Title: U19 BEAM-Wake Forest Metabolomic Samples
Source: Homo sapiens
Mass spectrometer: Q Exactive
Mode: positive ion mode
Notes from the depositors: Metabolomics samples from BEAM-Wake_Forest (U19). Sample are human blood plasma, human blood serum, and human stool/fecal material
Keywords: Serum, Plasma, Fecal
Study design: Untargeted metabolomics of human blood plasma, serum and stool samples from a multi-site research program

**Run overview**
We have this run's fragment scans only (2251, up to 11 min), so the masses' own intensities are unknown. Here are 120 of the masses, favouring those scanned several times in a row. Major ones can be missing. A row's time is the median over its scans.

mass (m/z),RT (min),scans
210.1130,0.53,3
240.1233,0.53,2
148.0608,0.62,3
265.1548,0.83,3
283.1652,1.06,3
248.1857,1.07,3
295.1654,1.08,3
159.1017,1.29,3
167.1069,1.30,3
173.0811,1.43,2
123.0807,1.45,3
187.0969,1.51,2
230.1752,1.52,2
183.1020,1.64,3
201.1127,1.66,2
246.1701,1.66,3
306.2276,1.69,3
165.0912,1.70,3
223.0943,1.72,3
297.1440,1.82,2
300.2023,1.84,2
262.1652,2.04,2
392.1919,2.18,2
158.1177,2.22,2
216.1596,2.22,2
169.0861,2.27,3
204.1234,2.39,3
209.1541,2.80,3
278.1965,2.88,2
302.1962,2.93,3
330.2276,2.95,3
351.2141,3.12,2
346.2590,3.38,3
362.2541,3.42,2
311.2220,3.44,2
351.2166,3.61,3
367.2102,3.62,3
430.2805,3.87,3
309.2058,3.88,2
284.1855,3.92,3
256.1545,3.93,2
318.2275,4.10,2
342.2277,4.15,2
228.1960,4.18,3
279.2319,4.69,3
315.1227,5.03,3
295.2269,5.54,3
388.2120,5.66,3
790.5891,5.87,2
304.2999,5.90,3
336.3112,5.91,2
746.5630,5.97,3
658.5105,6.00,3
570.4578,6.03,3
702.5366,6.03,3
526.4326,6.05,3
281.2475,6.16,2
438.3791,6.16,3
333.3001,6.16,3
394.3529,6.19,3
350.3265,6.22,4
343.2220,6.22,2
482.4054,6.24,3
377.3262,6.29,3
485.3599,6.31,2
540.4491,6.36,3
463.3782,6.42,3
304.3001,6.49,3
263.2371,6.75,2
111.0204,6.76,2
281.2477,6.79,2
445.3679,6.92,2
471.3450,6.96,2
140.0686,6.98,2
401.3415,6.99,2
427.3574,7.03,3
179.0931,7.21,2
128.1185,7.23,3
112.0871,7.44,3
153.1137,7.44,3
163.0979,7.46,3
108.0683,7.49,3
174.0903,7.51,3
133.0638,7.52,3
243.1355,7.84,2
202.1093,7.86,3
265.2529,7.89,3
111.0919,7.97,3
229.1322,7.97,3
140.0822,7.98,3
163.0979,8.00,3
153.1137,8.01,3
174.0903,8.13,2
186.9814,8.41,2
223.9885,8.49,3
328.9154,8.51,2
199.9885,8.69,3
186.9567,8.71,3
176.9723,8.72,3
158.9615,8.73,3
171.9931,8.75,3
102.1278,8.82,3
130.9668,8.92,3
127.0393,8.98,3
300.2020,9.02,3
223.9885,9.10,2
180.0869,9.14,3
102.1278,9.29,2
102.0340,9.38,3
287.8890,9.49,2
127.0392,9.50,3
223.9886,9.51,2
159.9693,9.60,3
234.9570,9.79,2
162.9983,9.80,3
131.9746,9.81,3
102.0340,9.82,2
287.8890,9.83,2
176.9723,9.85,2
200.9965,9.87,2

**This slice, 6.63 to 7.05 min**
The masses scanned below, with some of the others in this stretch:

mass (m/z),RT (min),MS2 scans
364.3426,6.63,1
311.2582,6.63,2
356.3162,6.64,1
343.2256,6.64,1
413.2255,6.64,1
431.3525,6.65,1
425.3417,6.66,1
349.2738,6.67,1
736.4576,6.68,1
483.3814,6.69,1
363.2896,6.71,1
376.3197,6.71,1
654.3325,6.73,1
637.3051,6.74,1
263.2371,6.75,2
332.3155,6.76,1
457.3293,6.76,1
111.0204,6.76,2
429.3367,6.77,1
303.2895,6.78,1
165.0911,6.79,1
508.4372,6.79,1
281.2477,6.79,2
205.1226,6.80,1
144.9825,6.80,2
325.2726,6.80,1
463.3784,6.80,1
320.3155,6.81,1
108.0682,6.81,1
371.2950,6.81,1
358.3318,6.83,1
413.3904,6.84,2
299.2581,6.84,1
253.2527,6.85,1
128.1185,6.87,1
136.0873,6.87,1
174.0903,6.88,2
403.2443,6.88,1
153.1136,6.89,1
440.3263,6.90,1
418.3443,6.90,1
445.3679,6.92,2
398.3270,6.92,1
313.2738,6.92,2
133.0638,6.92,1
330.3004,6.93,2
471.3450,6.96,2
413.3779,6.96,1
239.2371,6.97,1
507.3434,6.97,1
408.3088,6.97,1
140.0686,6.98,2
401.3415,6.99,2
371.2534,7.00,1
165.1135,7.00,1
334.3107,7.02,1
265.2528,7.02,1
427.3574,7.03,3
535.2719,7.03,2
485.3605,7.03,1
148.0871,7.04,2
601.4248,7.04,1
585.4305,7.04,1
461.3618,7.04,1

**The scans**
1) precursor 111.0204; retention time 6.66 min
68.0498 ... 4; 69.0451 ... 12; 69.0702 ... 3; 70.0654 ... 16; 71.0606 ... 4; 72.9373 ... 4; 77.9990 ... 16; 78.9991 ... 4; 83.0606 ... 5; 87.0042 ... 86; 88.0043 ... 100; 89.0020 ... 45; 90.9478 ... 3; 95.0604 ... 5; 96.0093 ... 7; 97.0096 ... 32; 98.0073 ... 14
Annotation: Unassigned.

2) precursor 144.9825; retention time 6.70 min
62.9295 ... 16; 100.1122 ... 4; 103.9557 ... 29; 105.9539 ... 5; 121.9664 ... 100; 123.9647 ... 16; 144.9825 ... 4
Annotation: Reads as inorganic or metal-containing ion.

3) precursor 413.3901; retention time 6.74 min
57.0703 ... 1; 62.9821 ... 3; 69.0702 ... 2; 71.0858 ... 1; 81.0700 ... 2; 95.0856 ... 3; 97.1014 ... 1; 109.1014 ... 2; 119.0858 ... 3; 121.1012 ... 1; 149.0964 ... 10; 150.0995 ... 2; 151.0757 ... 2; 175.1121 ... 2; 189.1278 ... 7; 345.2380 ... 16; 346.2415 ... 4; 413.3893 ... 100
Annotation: Low-mass fragments fit 151.0757 C9H11O2+, 149.0964 C10H13O+, 121.1012 C9H13+, 119.0858 C9H11+, 109.1014 C8H13+, 97.1014 C7H13+, 95.0856 C7H11+, 81.0700 C6H9+, 71.0858 C5H11+, 69.0702 C5H9+, 57.0703 C4H9+.

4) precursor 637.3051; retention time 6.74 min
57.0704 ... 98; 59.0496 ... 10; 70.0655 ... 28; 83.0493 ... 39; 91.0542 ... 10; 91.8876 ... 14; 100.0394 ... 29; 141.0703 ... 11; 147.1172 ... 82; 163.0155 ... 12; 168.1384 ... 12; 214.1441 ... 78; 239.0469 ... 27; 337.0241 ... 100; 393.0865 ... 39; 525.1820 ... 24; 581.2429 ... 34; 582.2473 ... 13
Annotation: Precursor loses C4H8 to 581.2429. Low-mass fragments fit 168.1384 C10H18NO+, 147.1172 C11H15+, 141.0703 C11H9+, 100.0394 C4H6NO2+, 91.0542 C7H7+, 83.0493 C5H7O+, 70.0655 C4H8N+, 59.0496 C3H7O+, 57.0704 C4H9+.

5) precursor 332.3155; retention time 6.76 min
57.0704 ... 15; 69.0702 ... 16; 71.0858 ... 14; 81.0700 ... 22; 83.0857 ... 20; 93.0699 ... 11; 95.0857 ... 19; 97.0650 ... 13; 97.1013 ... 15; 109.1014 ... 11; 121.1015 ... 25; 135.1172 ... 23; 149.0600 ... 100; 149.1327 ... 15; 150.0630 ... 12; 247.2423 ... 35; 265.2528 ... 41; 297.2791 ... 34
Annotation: Composition C19H42NO3+; not identified further. Class: Fatty Acyls.
Fragment ions:
  297.2791 C19H37O2+
  265.2528 C18H33O+
  247.2423 C18H31+
  149.1327 C11H17+
  135.1172 C10H15+
  121.1015 C9H13+
  109.1014 C8H13+
  97.1013 C7H13+
  97.0650 C6H9O+
  95.0857 C7H11+
  93.0699 C7H9+
  83.0857 C6H11+
  81.0700 C6H9+
  71.0858 C5H11+
  69.0702 C5H9+
  57.0704 C4H9+

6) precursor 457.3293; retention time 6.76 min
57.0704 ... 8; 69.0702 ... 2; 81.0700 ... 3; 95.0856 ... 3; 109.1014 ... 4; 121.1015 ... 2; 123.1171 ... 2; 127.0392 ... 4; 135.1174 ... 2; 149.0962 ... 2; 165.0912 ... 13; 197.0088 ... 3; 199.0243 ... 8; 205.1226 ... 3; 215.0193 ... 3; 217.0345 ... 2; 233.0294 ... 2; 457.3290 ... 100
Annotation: Low-mass fragments fit 149.0962 C10H13O+, 135.1174 C10H15+, 127.0392 C6H7O3+, 123.1171 C9H15+, 121.1015 C9H13+, 109.1014 C8H13+, 95.0856 C7H11+, 81.0700 C6H9+, 69.0702 C5H9+, 57.0704 C4H9+.

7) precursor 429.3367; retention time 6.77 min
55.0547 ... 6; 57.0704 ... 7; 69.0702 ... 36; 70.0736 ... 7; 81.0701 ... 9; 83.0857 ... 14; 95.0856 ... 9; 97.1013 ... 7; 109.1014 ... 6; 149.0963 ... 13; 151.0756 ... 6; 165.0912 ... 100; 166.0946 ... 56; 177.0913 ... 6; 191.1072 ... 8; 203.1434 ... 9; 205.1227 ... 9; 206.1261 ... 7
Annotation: Tentative composition C28H45O3+. This ion alone may not settle the call.
Fragment ions:
  205.1227 C13H17O2+
  203.1434 C14H19O+
  191.1072 C12H15O2+
  177.0913 C11H13O2+
  165.0912 C10H13O2+
  151.0756 C9H11O2+
  149.0963 C10H13O+
  109.1014 C8H13+
  97.1013 C7H13+
  95.0856 C7H11+
  83.0857 C6H11+
  81.0701 C6H9+
  69.0702 C5H9+
  57.0704 C4H9+
  55.0547 C4H7+

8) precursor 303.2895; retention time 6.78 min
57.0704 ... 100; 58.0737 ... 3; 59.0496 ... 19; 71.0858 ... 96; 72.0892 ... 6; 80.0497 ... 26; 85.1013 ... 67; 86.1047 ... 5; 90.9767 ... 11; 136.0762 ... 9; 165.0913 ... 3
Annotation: [M+H]+ of C18H38O3; a weak lead is 1-(1-dodecoxypropan-2-yloxy)propan-2-ol, CCCCCCCCCCCCOCC(C)OCC(C)O or something close to it. Class: Organooxygen compounds.
Fragment ions:
  85.1013 C6H13+
  71.0858 C5H11+
  59.0496 C3H7O+
  57.0704 C4H9+

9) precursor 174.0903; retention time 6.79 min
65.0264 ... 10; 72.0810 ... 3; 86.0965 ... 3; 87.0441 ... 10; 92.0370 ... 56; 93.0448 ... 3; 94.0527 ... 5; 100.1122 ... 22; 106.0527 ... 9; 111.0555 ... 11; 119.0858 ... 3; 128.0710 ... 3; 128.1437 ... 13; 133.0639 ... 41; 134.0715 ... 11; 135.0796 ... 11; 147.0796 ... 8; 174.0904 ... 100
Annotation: Precursor loses HCN to 147.0796. Low-mass fragments fit 134.0715 C7H8N3+, 119.0858 C9H11+, 100.1122 C6H14N+, 86.0965 C5H12N+, 72.0810 C4H10N+.

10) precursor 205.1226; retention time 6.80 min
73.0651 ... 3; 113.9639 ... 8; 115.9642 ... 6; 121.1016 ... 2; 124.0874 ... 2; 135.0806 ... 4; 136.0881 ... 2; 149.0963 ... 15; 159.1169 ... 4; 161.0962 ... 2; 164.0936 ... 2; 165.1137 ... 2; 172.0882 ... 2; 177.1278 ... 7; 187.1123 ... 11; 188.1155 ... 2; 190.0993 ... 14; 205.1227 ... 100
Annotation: Composition C13H17O2+; not identified further.
Fragment ions:
  205.1227 precursor
  190.0993 C12H14O2+•
  187.1123 C13H15O+
  177.1278 C12H17O+
  172.0882 C12H12O+•
  161.0962 C11H13O+
  159.1169 C12H15+
  149.0963 C10H13O+
  136.0881 C9H12O+•
  135.0806 C9H11O+
  121.1016 C9H13+
  73.0651 C4H9O+

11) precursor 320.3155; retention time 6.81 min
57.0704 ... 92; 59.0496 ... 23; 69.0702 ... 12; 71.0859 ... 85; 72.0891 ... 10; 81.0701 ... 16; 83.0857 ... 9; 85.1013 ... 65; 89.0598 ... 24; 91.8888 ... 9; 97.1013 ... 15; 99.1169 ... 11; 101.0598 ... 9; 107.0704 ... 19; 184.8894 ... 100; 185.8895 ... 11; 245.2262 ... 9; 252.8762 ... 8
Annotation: Comes out with scan 8, and the two masses fit one molecule, C18H38O3, as [M+H]+ there and [M+NH4]+ here. The ion is then C18H42NO3+.
Ranked candidates for C18H38O3 [M+NH4]+:
  1-(1-dodecoxypropan-2-yloxy)propan-2-ol, CCCCCCCCCCCCOCC(C)OCC(C)O: 0.23
  none of these: 0.77
Fragment ions:
  107.0704 C4H11O3+
  101.0598 C5H9O2+
  99.1169 C7H15+
  97.1013 C7H13+
  85.1013 C6H13+
  83.0857 C6H11+
  81.0701 C6H9+
  71.0859 C5H11+
  69.0702 C5H9+
  59.0496 C3H7O+
  57.0704 C4H9+

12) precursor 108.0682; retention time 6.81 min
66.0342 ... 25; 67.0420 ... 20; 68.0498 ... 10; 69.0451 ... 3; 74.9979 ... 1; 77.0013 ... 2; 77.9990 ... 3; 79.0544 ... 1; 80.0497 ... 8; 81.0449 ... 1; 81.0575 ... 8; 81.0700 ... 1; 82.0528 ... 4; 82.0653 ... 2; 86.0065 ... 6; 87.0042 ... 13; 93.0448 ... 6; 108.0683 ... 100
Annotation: Precursor loses HCN to 81.0575. Low-mass fragments fit 93.0448 C5H5N2+, 81.0449 C4H5N2+, 80.0497 C5H6N+, 69.0451 C3H5N2+, 68.0498 C4H6N+, 66.0342 C4H4N+.

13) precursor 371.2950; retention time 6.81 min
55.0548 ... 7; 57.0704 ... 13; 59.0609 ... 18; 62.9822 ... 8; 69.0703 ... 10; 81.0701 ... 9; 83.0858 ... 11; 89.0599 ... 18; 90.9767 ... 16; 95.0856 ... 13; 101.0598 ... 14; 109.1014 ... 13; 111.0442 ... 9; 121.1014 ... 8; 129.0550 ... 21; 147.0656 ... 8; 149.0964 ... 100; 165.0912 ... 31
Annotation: Tentative composition C25H39O2+.
Fragment ions:
  165.0912 C10H13O2+
  149.0964 C10H13O+
  121.1014 C9H13+
  111.0442 C6H7O2+
  109.1014 C8H13+
  101.0598 C5H9O2+
  95.0856 C7H11+
  83.0858 C6H11+
  81.0701 C6H9+
  69.0703 C5H9+
  57.0704 C4H9+
  55.0548 C4H7+

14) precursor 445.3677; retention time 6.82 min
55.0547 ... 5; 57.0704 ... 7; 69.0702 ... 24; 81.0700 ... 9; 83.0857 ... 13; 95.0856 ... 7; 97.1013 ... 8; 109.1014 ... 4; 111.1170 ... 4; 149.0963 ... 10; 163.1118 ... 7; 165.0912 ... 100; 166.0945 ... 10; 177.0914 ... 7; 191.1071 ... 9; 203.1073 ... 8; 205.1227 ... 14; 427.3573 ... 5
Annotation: Composition C29H49O3+; not identified further. Class: Prenol lipids.
Fragment ions:
  427.3573 C29H47O2+
  205.1227 C13H17O2+
  203.1073 C13H15O2+
  191.1071 C12H15O2+
  177.0914 C11H13O2+
  165.0912 C10H13O2+
  163.1118 C11H15O+
  149.0963 C10H13O+
  111.1170 C8H15+
  109.1014 C8H13+
  97.1013 C7H13+
  95.0856 C7H11+
  83.0857 C6H11+
  81.0700 C6H9+
  69.0702 C5H9+
  57.0704 C4H9+
  55.0547 C4H7+

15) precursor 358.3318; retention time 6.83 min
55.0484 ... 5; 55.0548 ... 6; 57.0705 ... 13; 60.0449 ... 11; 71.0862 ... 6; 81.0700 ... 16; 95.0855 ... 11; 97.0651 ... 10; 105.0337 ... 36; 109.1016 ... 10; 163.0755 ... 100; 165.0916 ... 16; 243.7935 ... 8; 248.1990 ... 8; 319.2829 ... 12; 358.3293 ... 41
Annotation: Tentative composition C21H44NO3+.

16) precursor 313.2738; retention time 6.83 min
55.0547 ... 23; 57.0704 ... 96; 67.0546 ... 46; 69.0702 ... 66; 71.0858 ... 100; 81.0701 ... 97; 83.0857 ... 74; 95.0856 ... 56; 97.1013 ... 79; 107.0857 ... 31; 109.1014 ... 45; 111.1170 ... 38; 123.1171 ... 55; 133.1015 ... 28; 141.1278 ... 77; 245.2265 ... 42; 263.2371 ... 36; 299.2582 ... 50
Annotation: Composition C19H37O3+; not identified further.
Fragment ions:
  299.2582 C18H35O3+
  263.2371 C18H31O+
  245.2265 C18H29+
  141.1278 C9H17O+
  133.1015 C10H13+
  123.1171 C9H15+
  111.1170 C8H15+
  109.1014 C8H13+
  107.0857 C8H11+
  97.1013 C7H13+
  95.0856 C7H11+
  83.0857 C6H11+
  81.0701 C6H9+
  71.0858 C5H11+
  69.0702 C5H9+
  67.0546 C5H7+
  57.0704 C4H9+
  55.0547 C4H7+

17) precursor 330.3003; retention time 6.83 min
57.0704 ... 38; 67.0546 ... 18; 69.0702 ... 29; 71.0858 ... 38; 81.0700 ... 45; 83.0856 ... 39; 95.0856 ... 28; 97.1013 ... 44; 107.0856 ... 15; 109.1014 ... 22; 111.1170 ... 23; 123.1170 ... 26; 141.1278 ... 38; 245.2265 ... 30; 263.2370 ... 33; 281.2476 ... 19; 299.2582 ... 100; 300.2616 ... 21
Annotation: Composition C19H40NO3+; not identified further.
Fragment ions:
  299.2582 C18H35O3+
  281.2476 C18H33O2+
  263.2370 C18H31O+
  245.2265 C18H29+
  141.1278 C9H17O+
  123.1170 C9H15+
  111.1170 C8H15+
  109.1014 C8H13+
  107.0856 C8H11+
  97.1013 C7H13+
  95.0856 C7H11+
  83.0856 C6H11+
  81.0700 C6H9+
  71.0858 C5H11+
  69.0702 C5H9+
  67.0546 C5H7+
  57.0704 C4H9+

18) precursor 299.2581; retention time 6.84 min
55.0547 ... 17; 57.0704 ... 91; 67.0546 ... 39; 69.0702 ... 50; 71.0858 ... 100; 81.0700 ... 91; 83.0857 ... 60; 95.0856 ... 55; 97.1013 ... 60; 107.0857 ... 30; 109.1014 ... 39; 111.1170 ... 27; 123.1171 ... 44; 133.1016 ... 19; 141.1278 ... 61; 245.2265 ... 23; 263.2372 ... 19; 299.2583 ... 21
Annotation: Composition C18H35O3+; not identified further. Class: Fatty Acyls.
Fragment ions:
  299.2583 precursor
  263.2372 C18H31O+
  245.2265 C18H29+
  141.1278 C9H17O+
  133.1016 C10H13+
  123.1171 C9H15+
  111.1170 C8H15+
  109.1014 C8H13+
  107.0857 C8H11+
  97.1013 C7H13+
  95.0856 C7H11+
  83.0857 C6H11+
  81.0700 C6H9+
  71.0858 C5H11+
  69.0702 C5H9+
  67.0546 C5H7+
  57.0704 C4H9+
  55.0547 C4H7+

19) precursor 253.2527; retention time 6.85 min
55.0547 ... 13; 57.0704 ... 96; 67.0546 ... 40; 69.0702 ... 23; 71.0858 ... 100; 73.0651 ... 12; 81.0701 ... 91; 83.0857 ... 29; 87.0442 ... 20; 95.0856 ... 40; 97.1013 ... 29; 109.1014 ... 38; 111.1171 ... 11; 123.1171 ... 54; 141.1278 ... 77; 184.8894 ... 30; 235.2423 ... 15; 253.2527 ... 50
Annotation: Composition C17H33O+; not identified further. Class: Fatty Acyls.
Fragment ions:
  253.2527 precursor
  235.2423 C17H31+
  141.1278 C9H17O+
  123.1171 C9H15+
  111.1171 C8H15+
  109.1014 C8H13+
  97.1013 C7H13+
  95.0856 C7H11+
  83.0857 C6H11+
  81.0701 C6H9+
  73.0651 C4H9O+
  71.0858 C5H11+
  69.0702 C5H9+
  67.0546 C5H7+
  57.0704 C4H9+
  55.0547 C4H7+

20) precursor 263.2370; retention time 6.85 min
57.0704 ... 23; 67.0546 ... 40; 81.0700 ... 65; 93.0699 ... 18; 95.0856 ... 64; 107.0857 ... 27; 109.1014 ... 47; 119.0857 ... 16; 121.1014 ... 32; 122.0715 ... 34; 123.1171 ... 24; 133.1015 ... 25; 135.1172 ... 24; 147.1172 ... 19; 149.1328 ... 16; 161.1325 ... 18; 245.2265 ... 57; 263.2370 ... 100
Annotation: Composition C18H31O+; not identified further. Class: Fatty Acyls.
Fragment ions:
  263.2370 precursor
  245.2265 C18H29+
  161.1325 C12H17+
  149.1328 C11H17+
  147.1172 C11H15+
  135.1172 C10H15+
  133.1015 C10H13+
  123.1171 C9H15+
  121.1014 C9H13+
  119.0857 C9H11+
  109.1014 C8H13+
  107.0857 C8H11+
  95.0856 C7H11+
  93.0699 C7H9+
  81.0700 C6H9+
  67.0546 C5H7+
  57.0704 C4H9+

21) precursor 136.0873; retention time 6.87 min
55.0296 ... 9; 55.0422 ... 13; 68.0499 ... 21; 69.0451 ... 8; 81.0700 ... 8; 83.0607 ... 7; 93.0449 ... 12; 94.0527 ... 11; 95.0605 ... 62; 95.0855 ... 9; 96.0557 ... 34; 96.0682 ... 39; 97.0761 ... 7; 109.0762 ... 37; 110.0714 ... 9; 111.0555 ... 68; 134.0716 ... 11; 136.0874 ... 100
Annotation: Tentative composition C7H10N3+.
Fragment ions:
  136.0874 precursor
  110.0714 C5H8N3+
  109.0762 C6H9N2+
  97.0761 C5H9N2+
  96.0557 C4H6N3+
  95.0605 C5H7N2+
  94.0527 C5H6N2+•
  93.0449 C5H5N2+
  83.0607 C4H7N2+
  81.0700 C6H9+
  69.0451 C3H5N2+
  68.0499 C4H6N+
  55.0296 C2H3N2+

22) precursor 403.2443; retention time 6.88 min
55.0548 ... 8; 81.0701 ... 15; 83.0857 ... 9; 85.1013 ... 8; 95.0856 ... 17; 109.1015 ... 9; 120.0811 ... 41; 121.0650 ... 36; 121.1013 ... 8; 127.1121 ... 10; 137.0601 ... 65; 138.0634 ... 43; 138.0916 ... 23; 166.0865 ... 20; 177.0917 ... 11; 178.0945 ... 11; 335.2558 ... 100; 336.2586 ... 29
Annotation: Low-mass fragments fit 166.0865 C9H12NO2+, 138.0916 C8H12NO+, 137.0601 C8H9O2+, 127.1121 C8H15O+, 121.1013 C9H13+, 121.0650 C8H9O+, 120.0811 C8H10N+, 109.1015 C8H13+, 95.0856 C7H11+, 85.1013 C6H13+, 83.0857 C6H11+, 81.0701 C6H9+, 55.0548 C4H7+.

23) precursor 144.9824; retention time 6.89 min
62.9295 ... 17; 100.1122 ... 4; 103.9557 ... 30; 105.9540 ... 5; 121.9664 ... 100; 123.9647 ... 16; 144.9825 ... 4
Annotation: Reads as inorganic or metal-containing ion.

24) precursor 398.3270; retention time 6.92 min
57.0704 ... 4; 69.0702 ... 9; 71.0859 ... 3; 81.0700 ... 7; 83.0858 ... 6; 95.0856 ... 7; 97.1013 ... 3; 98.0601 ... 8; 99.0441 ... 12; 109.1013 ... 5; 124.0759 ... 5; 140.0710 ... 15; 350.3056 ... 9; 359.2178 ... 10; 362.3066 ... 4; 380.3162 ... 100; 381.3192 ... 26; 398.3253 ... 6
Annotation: Composition C23H44NO4+; not identified further.
Fragment ions:
  398.3253 precursor
  380.3162 C23H42NO3+
  350.3056 C22H40NO2+
  140.0710 C7H10NO2+
  124.0759 C7H10NO+
  109.1013 C8H13+
  99.0441 C5H7O2+
  98.0601 C5H8NO+
  95.0856 C7H11+
  83.0858 C6H11+
  81.0700 C6H9+
  69.0702 C5H9+
  57.0704 C4H9+

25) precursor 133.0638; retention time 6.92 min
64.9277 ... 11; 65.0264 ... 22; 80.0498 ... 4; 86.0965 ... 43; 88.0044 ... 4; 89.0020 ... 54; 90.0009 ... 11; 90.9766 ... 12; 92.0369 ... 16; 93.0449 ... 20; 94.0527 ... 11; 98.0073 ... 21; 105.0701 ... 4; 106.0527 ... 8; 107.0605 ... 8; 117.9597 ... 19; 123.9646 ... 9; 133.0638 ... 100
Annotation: Precursor loses HCN to 106.0527. Low-mass fragments fit 105.0701 C8H9+, 93.0449 C5H5N2+, 86.0965 C5H12N+.

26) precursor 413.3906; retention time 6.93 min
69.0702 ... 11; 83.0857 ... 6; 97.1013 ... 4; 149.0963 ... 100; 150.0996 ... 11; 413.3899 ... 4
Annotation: Low-mass fragments fit 149.0963 C10H13O+, 83.0857 C6H11+, 69.0702 C5H9+.

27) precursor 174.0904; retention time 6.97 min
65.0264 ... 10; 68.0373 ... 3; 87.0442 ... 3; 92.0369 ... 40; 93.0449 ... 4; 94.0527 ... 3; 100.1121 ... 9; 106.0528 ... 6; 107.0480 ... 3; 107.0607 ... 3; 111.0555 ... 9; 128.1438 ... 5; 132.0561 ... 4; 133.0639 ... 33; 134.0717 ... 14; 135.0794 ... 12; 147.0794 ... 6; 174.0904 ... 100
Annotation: Precursor loses HCN to 147.0794. Low-mass fragments fit 134.0717 C7H8N3+, 132.0561 C7H6N3+, 107.0607 C6H7N2+, 100.1121 C6H14N+.

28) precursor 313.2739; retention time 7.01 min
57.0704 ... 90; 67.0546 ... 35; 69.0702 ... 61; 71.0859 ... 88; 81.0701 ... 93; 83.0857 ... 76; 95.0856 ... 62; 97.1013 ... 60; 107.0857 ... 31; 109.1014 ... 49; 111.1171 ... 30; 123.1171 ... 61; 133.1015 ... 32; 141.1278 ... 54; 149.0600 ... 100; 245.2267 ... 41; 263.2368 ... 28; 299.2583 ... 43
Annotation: Composition C19H37O3+; not identified further. Class: Fatty Acyls.
Fragment ions:
  299.2583 C18H35O3+
  263.2368 C18H31O+
  245.2267 C18H29+
  141.1278 C9H17O+
  133.1015 C10H13+
  123.1171 C9H15+
  111.1171 C8H15+
  109.1014 C8H13+
  107.0857 C8H11+
  97.1013 C7H13+
  95.0856 C7H11+
  83.0857 C6H11+
  81.0701 C6H9+
  71.0859 C5H11+
  69.0702 C5H9+
  67.0546 C5H7+
  57.0704 C4H9+

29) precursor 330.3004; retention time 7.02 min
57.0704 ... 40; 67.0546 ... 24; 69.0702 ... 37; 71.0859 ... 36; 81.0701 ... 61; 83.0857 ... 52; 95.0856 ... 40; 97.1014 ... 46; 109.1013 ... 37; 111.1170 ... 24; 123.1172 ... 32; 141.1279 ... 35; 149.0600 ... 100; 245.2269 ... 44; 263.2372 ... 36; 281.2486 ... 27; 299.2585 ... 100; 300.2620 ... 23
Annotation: Composition C19H40NO3+; not identified further. Class: Fatty Acyls.
Fragment ions:
  299.2585 C18H35O3+
  281.2486 C18H33O2+
  263.2372 C18H31O+
  245.2269 C18H29+
  141.1279 C9H17O+
  123.1172 C9H15+
  111.1170 C8H15+
  109.1013 C8H13+
  97.1014 C7H13+
  95.0856 C7H11+
  83.0857 C6H11+
  81.0701 C6H9+
  71.0859 C5H11+
  69.0702 C5H9+
  67.0546 C5H7+
  57.0704 C4H9+

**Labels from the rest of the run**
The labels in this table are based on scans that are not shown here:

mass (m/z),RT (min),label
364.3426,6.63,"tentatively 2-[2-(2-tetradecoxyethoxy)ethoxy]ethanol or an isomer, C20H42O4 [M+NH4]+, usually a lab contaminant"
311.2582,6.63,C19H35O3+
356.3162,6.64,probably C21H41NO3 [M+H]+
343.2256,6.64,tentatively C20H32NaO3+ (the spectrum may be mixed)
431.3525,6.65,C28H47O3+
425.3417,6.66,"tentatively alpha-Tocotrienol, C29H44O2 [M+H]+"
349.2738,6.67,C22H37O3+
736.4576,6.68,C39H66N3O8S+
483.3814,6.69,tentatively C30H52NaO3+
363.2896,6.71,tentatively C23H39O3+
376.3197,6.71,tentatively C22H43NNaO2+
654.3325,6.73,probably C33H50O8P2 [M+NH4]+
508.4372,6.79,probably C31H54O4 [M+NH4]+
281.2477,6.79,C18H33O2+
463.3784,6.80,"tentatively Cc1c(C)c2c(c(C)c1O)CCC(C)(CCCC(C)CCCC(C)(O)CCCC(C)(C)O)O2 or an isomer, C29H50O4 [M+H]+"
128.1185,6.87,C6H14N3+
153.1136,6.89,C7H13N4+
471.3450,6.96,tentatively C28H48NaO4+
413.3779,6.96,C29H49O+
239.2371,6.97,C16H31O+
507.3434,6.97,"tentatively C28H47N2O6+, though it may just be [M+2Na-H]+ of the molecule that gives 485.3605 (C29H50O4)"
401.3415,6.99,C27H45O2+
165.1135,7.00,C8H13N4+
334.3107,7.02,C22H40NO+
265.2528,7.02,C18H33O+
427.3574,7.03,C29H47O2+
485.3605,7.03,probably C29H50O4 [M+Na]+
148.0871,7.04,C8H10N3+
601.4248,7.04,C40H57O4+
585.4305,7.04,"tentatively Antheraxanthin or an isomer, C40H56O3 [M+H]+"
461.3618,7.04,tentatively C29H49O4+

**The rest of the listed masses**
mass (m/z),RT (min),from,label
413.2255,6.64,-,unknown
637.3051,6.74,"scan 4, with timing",probably [M+H]+ of the molecule that gives 654.3325 (C33H50O8P2)
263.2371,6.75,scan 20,C18H31O+
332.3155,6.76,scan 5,C19H42NO3+
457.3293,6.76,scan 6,unknown
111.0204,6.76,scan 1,unknown
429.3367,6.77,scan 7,tentatively C28H45O3+
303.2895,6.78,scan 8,"tentatively 1-(1-dodecoxypropan-2-yloxy)propan-2-ol or an isomer, C18H38O3 [M+H]+, usually a lab contaminant"
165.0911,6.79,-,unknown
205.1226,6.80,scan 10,C13H17O2+
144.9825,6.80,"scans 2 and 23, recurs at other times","probably an inorganic or metal-containing ion (perhaps background, or a peak's tail)"
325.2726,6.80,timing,"probably [M+Na]+ of the molecule that gives 303.2895 (tentatively 1-(1-dodecoxypropan-2-yloxy)propan-2-ol or an isomer), usually a lab contaminant"
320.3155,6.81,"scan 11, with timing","probably [M+NH4]+ of the molecule that gives 303.2895 (tentatively 1-(1-dodecoxypropan-2-yloxy)propan-2-ol or an isomer), usually a lab contaminant"
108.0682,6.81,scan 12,unknown
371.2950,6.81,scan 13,tentatively C25H39O2+
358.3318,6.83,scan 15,tentatively C21H44NO3+
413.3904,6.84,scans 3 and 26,unknown
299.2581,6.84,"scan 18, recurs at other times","C18H35O3+ (perhaps background, or a peak's tail)"
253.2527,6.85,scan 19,C17H33O+
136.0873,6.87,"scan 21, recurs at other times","tentatively C7H10N3+ (perhaps background, or a peak's tail)"
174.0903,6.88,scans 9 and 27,unknown
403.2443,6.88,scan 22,unknown
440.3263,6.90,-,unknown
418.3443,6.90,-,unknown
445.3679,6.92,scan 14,C29H49O3+
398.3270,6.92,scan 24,C23H44NO4+
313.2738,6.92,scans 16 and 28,C19H37O3+
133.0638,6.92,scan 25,unknown
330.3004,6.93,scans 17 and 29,C19H40NO3+
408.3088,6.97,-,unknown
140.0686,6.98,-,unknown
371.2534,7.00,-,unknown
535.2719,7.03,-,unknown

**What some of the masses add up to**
- At 6.73 min, 2 masses probably come from one molecule, C33H50O8P2: 654.3325 [M+NH4]+ and 637.3051 [M+H]+.
- At 6.78 min, 3 masses probably come from one molecule, tentatively 1-(1-dodecoxypropan-2-yloxy)propan-2-ol or an isomer (C18H38O3), usually a lab contaminant: 303.2895 [M+H]+, 325.2726 [M+Na]+ and 320.3155 [M+NH4]+.